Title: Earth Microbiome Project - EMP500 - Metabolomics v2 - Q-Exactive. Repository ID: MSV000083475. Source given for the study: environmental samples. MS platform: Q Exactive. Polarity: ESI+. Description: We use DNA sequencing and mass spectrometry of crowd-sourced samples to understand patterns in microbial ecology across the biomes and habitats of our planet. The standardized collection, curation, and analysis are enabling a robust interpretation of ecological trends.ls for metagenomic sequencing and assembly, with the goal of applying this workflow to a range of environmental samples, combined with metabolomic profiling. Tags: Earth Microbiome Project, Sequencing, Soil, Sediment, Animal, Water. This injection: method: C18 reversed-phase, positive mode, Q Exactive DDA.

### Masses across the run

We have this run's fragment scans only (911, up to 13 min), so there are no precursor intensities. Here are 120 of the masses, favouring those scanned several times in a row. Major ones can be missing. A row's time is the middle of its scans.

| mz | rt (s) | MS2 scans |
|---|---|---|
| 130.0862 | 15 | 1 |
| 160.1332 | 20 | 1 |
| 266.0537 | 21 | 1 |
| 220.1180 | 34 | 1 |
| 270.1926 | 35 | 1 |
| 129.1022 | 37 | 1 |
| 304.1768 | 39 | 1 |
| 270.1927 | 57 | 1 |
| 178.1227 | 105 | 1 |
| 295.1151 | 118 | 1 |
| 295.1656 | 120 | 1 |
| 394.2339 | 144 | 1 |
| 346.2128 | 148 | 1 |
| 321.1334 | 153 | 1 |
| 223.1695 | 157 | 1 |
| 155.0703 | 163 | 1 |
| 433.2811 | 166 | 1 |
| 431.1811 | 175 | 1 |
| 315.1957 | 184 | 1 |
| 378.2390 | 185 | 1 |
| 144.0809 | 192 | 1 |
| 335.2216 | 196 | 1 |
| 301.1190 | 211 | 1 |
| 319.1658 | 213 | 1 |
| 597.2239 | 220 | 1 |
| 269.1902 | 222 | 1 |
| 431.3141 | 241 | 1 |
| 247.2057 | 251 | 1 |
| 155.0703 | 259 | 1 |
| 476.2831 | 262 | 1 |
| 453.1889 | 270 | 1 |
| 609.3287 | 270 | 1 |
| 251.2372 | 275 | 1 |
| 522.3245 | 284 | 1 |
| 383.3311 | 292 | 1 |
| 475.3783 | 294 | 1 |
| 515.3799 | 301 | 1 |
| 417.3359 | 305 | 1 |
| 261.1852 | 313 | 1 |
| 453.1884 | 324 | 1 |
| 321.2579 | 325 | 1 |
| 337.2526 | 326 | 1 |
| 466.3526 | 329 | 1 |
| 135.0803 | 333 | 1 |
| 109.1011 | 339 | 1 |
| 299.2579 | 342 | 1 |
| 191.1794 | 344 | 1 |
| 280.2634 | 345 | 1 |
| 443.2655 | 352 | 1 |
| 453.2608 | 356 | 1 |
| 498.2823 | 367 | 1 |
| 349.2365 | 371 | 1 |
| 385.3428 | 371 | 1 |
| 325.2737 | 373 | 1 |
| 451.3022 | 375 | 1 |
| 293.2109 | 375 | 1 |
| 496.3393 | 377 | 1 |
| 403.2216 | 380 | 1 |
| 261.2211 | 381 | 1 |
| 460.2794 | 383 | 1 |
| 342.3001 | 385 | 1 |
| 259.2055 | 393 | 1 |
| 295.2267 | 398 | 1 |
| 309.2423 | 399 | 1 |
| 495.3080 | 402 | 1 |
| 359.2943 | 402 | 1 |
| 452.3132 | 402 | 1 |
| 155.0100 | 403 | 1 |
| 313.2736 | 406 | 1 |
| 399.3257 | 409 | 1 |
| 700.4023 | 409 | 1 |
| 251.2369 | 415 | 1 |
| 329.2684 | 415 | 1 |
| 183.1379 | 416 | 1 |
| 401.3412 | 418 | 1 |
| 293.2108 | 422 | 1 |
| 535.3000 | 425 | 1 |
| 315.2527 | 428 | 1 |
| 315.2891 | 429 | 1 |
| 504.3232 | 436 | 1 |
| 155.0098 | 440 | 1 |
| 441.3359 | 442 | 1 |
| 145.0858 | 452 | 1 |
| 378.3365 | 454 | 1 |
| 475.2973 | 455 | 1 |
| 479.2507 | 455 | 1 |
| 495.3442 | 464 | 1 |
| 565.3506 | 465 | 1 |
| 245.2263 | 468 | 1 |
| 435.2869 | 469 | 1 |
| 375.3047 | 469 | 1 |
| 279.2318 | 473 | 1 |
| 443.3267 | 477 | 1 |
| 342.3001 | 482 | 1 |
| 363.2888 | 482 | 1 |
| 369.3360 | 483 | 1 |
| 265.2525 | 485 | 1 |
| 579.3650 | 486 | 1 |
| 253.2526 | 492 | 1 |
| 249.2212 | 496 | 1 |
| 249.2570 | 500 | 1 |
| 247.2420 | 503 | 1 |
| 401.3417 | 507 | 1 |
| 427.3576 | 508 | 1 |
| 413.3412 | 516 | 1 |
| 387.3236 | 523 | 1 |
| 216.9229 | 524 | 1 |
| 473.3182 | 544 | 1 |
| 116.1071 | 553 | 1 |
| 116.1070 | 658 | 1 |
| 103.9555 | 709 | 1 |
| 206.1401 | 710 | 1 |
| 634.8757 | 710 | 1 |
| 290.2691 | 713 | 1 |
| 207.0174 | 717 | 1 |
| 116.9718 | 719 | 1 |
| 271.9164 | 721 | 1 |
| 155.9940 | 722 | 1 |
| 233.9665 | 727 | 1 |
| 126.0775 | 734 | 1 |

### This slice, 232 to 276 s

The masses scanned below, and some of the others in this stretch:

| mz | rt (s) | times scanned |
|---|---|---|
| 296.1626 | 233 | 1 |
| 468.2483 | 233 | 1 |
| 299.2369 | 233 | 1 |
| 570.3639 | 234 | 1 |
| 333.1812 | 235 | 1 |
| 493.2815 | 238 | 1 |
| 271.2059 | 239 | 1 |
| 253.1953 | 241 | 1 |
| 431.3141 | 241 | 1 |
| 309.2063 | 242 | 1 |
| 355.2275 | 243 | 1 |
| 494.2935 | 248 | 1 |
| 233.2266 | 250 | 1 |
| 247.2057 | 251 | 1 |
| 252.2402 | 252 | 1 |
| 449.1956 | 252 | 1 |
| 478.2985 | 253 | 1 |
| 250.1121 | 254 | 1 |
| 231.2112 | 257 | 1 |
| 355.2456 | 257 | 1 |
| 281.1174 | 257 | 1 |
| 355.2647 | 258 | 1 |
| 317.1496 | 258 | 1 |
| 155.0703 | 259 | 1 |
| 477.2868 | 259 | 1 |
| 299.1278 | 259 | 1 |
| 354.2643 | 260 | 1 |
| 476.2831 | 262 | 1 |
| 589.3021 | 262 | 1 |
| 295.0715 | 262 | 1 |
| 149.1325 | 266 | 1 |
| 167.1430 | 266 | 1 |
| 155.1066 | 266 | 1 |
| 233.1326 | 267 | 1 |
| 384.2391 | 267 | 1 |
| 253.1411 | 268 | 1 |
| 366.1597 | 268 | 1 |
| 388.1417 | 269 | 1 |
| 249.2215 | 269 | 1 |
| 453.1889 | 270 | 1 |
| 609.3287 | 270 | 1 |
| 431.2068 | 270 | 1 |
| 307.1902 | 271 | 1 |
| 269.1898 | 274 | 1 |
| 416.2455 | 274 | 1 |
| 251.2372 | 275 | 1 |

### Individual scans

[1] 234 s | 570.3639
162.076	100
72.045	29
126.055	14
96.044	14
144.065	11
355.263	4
Ion C30H52NO9+, likely [M+H]+ of C30H51NO9; structure open. Class: Steroids and steroid derivatives.
Annotated peaks: m/z 162.076 C6H12NO4+; m/z 144.065 C6H10NO3+; m/z 126.055 C6H8NO2+; m/z 96.044 C5H6NO+; m/z 72.045 C3H6NO+

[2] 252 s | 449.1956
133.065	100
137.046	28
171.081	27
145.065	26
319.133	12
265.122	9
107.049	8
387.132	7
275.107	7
Ion C27H29O6+, likely [M+H]+ of C27H28O6; structure open.
Annotated peaks: m/z 319.133 C21H19O3+; m/z 275.107 C19H15O2+; m/z 265.122 C18H17O2+; m/z 171.081 C12H11O+; m/z 145.065 C10H9O+; m/z 133.065 C9H9O+; m/z 107.049 C7H7O+

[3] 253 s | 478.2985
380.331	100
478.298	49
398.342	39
Best ion formula, uncertain: C27H44NO4S+.
Annotated peaks: m/z 478.298 C27H44NO4S+ precursor; m/z 398.342 C27H44NO+; m/z 380.331 C27H42N+

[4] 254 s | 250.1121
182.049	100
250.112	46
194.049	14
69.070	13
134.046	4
[M+H]+ of C11H15N5S; best candidate, uncertain: N-(3-methylbut-2-enyl)-2-methylsulfanyl-7H-purin-6-amine, CSc1nc(NCC=C(C)C)c2[nH]cnc2n1.
Annotated peaks: m/z 250.112 C11H16N5S+ precursor; m/z 194.049 C7H8N5S+; m/z 182.049 C6H8N5S+; m/z 69.070 C5H9+
Candidates for C11H15N5S [M+H]+, with the chance of each: N-(3-methylbut-2-enyl)-2-methylsulfanyl-7H-purin-6-amine, CSc1nc(NCC=C(C)C)c2[nH]cnc2n1, p=0.62; other, p=0.38

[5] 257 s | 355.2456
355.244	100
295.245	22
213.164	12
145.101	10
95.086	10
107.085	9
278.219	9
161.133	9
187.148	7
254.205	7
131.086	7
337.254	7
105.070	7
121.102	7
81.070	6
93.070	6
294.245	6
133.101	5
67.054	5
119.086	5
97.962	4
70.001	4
Composition C18H36NaO5+; not identified further. This ion alone may not settle the call.
Annotated peaks: m/z 355.244 C18H36NaO5+ precursor; m/z 213.164 C16H21+; m/z 187.148 C14H19+; m/z 161.133 C12H17+; m/z 145.101 C11H13+; m/z 133.101 C10H13+; m/z 131.086 C10H11+; m/z 121.102 C9H13+; m/z 119.086 C9H11+; m/z 107.085 C8H11+; m/z 105.070 C8H9+; m/z 95.086 C7H11+; m/z 93.070 C7H9+; m/z 81.070 C6H9+; m/z 67.054 C5H7+

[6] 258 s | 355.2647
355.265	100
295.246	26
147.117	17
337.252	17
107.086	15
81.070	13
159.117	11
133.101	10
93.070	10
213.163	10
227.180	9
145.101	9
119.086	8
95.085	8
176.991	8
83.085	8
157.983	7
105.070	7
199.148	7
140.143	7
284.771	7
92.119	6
By mass alone: 147.117 C11H15+, 145.101 C11H13+, 133.101 C10H13+, 107.086 C8H11+, 105.070 C8H9+, 95.085 C7H11+, 93.070 C7H9+, 83.085 C6H11+, 81.070 C6H9+.

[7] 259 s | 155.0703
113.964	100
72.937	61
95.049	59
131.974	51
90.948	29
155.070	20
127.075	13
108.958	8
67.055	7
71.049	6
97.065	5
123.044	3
Composition C8H11O3+; not identified further. Much of the strong signal is not assigned to this ion.

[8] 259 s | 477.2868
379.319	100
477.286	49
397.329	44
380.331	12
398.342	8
Best ion formula, uncertain: C27H42NO4S+. The selected precursor is its M+1 isotope peak.

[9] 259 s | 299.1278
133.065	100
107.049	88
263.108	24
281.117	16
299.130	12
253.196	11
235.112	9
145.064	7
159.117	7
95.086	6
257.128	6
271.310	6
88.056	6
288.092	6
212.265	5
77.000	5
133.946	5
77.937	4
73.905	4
[M+H]+ of C18H18O4; probably Enterolactone, O=C1OCC(Cc2cccc(O)c2)C1Cc1cccc(O)c1 or a near isomer.
Annotated peaks: m/z 299.130 C18H19O4+ precursor; m/z 281.117 C18H17O3+; m/z 263.108 C18H15O2+; m/z 235.112 C17H15O+; m/z 159.117 C12H15+; m/z 145.064 C10H9O+; m/z 133.065 C9H9O+; m/z 107.049 C7H7O+; m/z 95.086 C7H11+
Candidates for C18H18O4 [M+H]+, with the chance of each: Enterolactone, O=C1OCC(Cc2cccc(O)c2)C1Cc1cccc(O)c1, p=0.26; 4,4-bis[(3-hydroxyphenyl)methyl]oxolan-2-one, O=C1CC(Cc2cccc(O)c2)(Cc2cccc(O)c2)CO1, p=0.03; other, p=0.71

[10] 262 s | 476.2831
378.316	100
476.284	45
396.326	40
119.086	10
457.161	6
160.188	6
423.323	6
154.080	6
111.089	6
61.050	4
Best ion formula, uncertain: C27H42NO4S+.
Annotated peaks: m/z 476.284 C27H42NO4S+ precursor; m/z 396.326 C27H42NO+; m/z 378.316 C27H40N+; m/z 119.086 C9H11+

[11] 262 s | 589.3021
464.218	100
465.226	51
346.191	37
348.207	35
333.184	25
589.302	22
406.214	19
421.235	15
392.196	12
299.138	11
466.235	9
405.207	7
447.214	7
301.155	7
Ion C33H41N4O6+, likely [M+H]+ of C33H40N4O6; structure open.
Annotated peaks: m/z 589.302 C33H41N4O6+ precursor; m/z 464.218 C26H30N3O5+; m/z 421.235 C25H31N3O3+•; m/z 405.207 C26H29O4+; m/z 392.196 C23H26N3O3+; m/z 348.207 C22H26N3O+; m/z 346.191 C22H24N3O+; m/z 301.155 C17H21N2O3+; m/z 299.138 C17H19N2O3+
Candidates for C33H40N4O6 [M+H]+, with the chance of each: CC=C1C(=CC2=NC(=Cc3[nH]c(CC4NC(=O)C(CC)=C4C)c(C)c3CCC(=O)O)C(CCC(=O)O)=C2C)NC(=O)C1C (in silico), p=0.10; other, p=0.90

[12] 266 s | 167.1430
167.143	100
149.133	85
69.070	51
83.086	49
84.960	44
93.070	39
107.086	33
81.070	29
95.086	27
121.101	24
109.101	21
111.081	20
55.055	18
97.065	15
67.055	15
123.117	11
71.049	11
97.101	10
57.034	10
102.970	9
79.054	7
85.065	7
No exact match. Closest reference: Citronellic acid, CC(C)=CCCC(C)CC(=O)O ([M+H-H2O]+ 153.1274), shifted by +14.0157 (+CH2). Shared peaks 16, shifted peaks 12. Ion formula C11H19O+. Reads as one more CH2 (methylated form or homolog). The link is tentative.
Annotated peaks: m/z 167.143 C11H19O+ precursor; m/z 149.133 C11H17+; m/z 123.117 C9H15+; m/z 121.101 C9H13+; m/z 111.081 C7H11O+; m/z 109.101 C8H13+; m/z 107.086 C8H11+; m/z 97.101 C7H13+; m/z 97.065 C6H9O+; m/z 95.086 C7H11+; m/z 93.070 C7H9+; m/z 85.065 C5H9O+; m/z 83.086 C6H11+; m/z 81.070 C6H9+; m/z 79.054 C6H7+; m/z 71.049 C4H7O+; m/z 69.070 C5H9+; m/z 67.055 C5H7+; m/z 57.034 C3H5O+; m/z 55.055 C4H7+

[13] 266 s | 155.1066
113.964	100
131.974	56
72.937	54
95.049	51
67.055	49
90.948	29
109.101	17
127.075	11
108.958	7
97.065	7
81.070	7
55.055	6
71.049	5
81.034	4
Best ion formula, uncertain: C9H15O2+. Possibly formed in the source. Much of the strong signal is not assigned to this ion.

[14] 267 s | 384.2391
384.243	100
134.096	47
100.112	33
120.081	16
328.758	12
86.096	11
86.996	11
By mass alone: 134.096 C9H12N+, 120.081 C8H10N+, 100.112 C6H14N+, 86.096 C5H12N+. Often a marker: 120.081 (phenylalanine immonium), 86.096 (leucine or isoleucine immonium); isomers are possible.

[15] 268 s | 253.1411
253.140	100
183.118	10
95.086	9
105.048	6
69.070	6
Best ion formula, uncertain: C12H22NaO4+. A better scan would help confirm this.

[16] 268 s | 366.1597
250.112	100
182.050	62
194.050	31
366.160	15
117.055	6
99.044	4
Ion C16H24N5O3S+, likely [M+H]+ of C16H23N5O3S; structure open.
Annotated peaks: m/z 366.160 C16H24N5O3S+ precursor; m/z 250.112 C11H16N5S+; m/z 194.050 C7H8N5S+; m/z 182.050 C6H8N5S+; m/z 117.055 C5H9O3+
Candidates for C16H23N5O3S [M+H]+, with the chance of each: CSc1nc(NCC=C(C)C)c2ncn(C3CC(O)C(CO)O3)c2n1 (in silico), p=0.19; other, p=0.81

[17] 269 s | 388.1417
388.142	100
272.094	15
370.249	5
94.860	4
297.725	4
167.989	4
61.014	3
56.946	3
Comes out with scan 16, and together they fit one molecule, C16H23N5O3S, as [M+H]+ there and [M+Na]+ here. That would make the ion C16H23N5NaO3S+.

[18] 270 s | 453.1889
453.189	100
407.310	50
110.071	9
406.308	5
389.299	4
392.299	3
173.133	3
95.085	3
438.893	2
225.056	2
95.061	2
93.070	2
Composition C24H30NaO7+; not identified further. This ion alone may not settle the call.

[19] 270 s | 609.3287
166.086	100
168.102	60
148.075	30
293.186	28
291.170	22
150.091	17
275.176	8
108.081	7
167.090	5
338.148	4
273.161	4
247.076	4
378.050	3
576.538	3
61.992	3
Ion C33H45N4O7+, likely [M+H]+ of C33H44N4O7; structure open. Class: Tetrapyrroles and derivatives.
Annotated peaks: m/z 293.186 C16H25N2O3+; m/z 291.170 C16H23N2O3+; m/z 275.176 C16H23N2O2+; m/z 168.102 C9H14NO2+; m/z 166.086 C9H12NO2+; m/z 150.091 C9H12NO+; m/z 148.075 C9H10NO+; m/z 108.081 C7H10N+
Candidates for C33H44N4O7 [M+H]+, with the chance of each: CCC1=C(C)C(Cc2[nH]c(Cc3[nH]c(CC4NC(=O)C(C)=C4CCO)c(C)c3CCC(=O)O)c(CCC(=O)O)c2C)NC1=O, p=0.10; other, p=0.90

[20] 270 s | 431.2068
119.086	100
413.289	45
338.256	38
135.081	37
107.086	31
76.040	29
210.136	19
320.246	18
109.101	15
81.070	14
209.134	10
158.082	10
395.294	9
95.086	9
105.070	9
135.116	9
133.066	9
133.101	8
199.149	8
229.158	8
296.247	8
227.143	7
Composition C24H31O7+; not identified further. A better scan would help confirm this.
Annotated peaks: m/z 229.158 C16H21O+; m/z 227.143 C16H19O+; m/z 199.149 C15H19+; m/z 135.116 C10H15+; m/z 135.081 C9H11O+; m/z 133.101 C10H13+; m/z 119.086 C9H11+; m/z 109.101 C8H13+; m/z 107.086 C8H11+; m/z 105.070 C8H9+; m/z 95.086 C7H11+; m/z 81.070 C6H9+

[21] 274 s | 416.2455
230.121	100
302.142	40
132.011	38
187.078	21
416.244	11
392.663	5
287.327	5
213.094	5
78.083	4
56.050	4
Ranked ion formulas (unconfirmed): C21H38NO5S+ 0.38.

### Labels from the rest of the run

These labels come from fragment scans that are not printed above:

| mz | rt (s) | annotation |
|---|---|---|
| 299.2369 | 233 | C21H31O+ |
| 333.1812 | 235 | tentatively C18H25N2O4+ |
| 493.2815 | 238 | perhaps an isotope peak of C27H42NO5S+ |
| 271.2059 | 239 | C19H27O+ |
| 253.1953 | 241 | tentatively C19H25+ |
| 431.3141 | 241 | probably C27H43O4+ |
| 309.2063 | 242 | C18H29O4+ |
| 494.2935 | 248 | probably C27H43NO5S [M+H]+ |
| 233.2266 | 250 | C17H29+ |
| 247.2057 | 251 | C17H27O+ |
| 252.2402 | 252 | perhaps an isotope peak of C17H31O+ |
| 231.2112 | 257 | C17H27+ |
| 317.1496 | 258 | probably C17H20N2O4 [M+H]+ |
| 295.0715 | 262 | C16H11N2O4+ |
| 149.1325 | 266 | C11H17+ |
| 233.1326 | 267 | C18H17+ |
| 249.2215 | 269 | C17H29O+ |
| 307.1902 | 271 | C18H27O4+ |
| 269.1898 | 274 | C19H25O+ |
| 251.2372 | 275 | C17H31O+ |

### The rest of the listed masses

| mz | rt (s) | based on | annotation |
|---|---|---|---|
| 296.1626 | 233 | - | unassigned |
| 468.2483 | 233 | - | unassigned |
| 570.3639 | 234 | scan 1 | probably C30H51NO9 [M+H]+ |
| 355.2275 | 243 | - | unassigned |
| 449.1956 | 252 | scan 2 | probably C27H28O6 [M+H]+ |
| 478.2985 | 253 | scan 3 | tentatively C27H44NO4S+ |
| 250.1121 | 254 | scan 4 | tentatively N-(3-methylbut-2-enyl)-2-methylsulfanyl-7H-purin-6-amine, C11H15N5S [M+H]+ |
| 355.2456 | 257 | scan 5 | probably C18H36NaO5+ |
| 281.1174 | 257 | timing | probably [M+H-H2O]+ of the molecule that gives 299.1278 (likely Enterolactone or an isomer) |
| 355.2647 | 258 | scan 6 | unassigned |
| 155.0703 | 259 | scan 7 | probably C8H11O3+ (the spectrum may be mixed) |
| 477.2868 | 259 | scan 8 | perhaps an isotope peak of C27H42NO4S+ |
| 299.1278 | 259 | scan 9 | likely Enterolactone or an isomer, C18H18O4 [M+H]+ |
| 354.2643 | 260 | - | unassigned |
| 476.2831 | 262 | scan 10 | tentatively C27H42NO4S+ |
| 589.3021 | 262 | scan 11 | probably C33H40N4O6 [M+H]+ |
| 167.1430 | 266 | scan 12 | C11H19O+ |
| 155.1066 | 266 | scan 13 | tentatively C9H15O2+ (the spectrum may be mixed) |
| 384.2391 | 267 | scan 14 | unassigned |
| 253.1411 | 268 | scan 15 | tentatively C12H22NaO4+ |
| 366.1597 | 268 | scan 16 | probably C16H23N5O3S [M+H]+ |
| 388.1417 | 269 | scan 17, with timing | probably [M+Na]+ of the molecule that gives 366.1597 (C16H23N5O3S) |
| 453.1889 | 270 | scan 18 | probably C24H30NaO7+ |
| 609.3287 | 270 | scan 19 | probably C33H44N4O7 [M+H]+ |
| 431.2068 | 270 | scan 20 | probably C24H31O7+ |
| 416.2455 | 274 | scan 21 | unassigned |

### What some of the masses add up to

- At 259 s, 2 masses probably come from one molecule, likely Enterolactone or an isomer (C18H18O4): 299.1278 [M+H]+ and 281.1174 [M+H-H2O]+.
- At 268 s, 2 masses probably come from one molecule, C16H23N5O3S: 366.1597 [M+H]+ and 388.1417 [M+Na]+.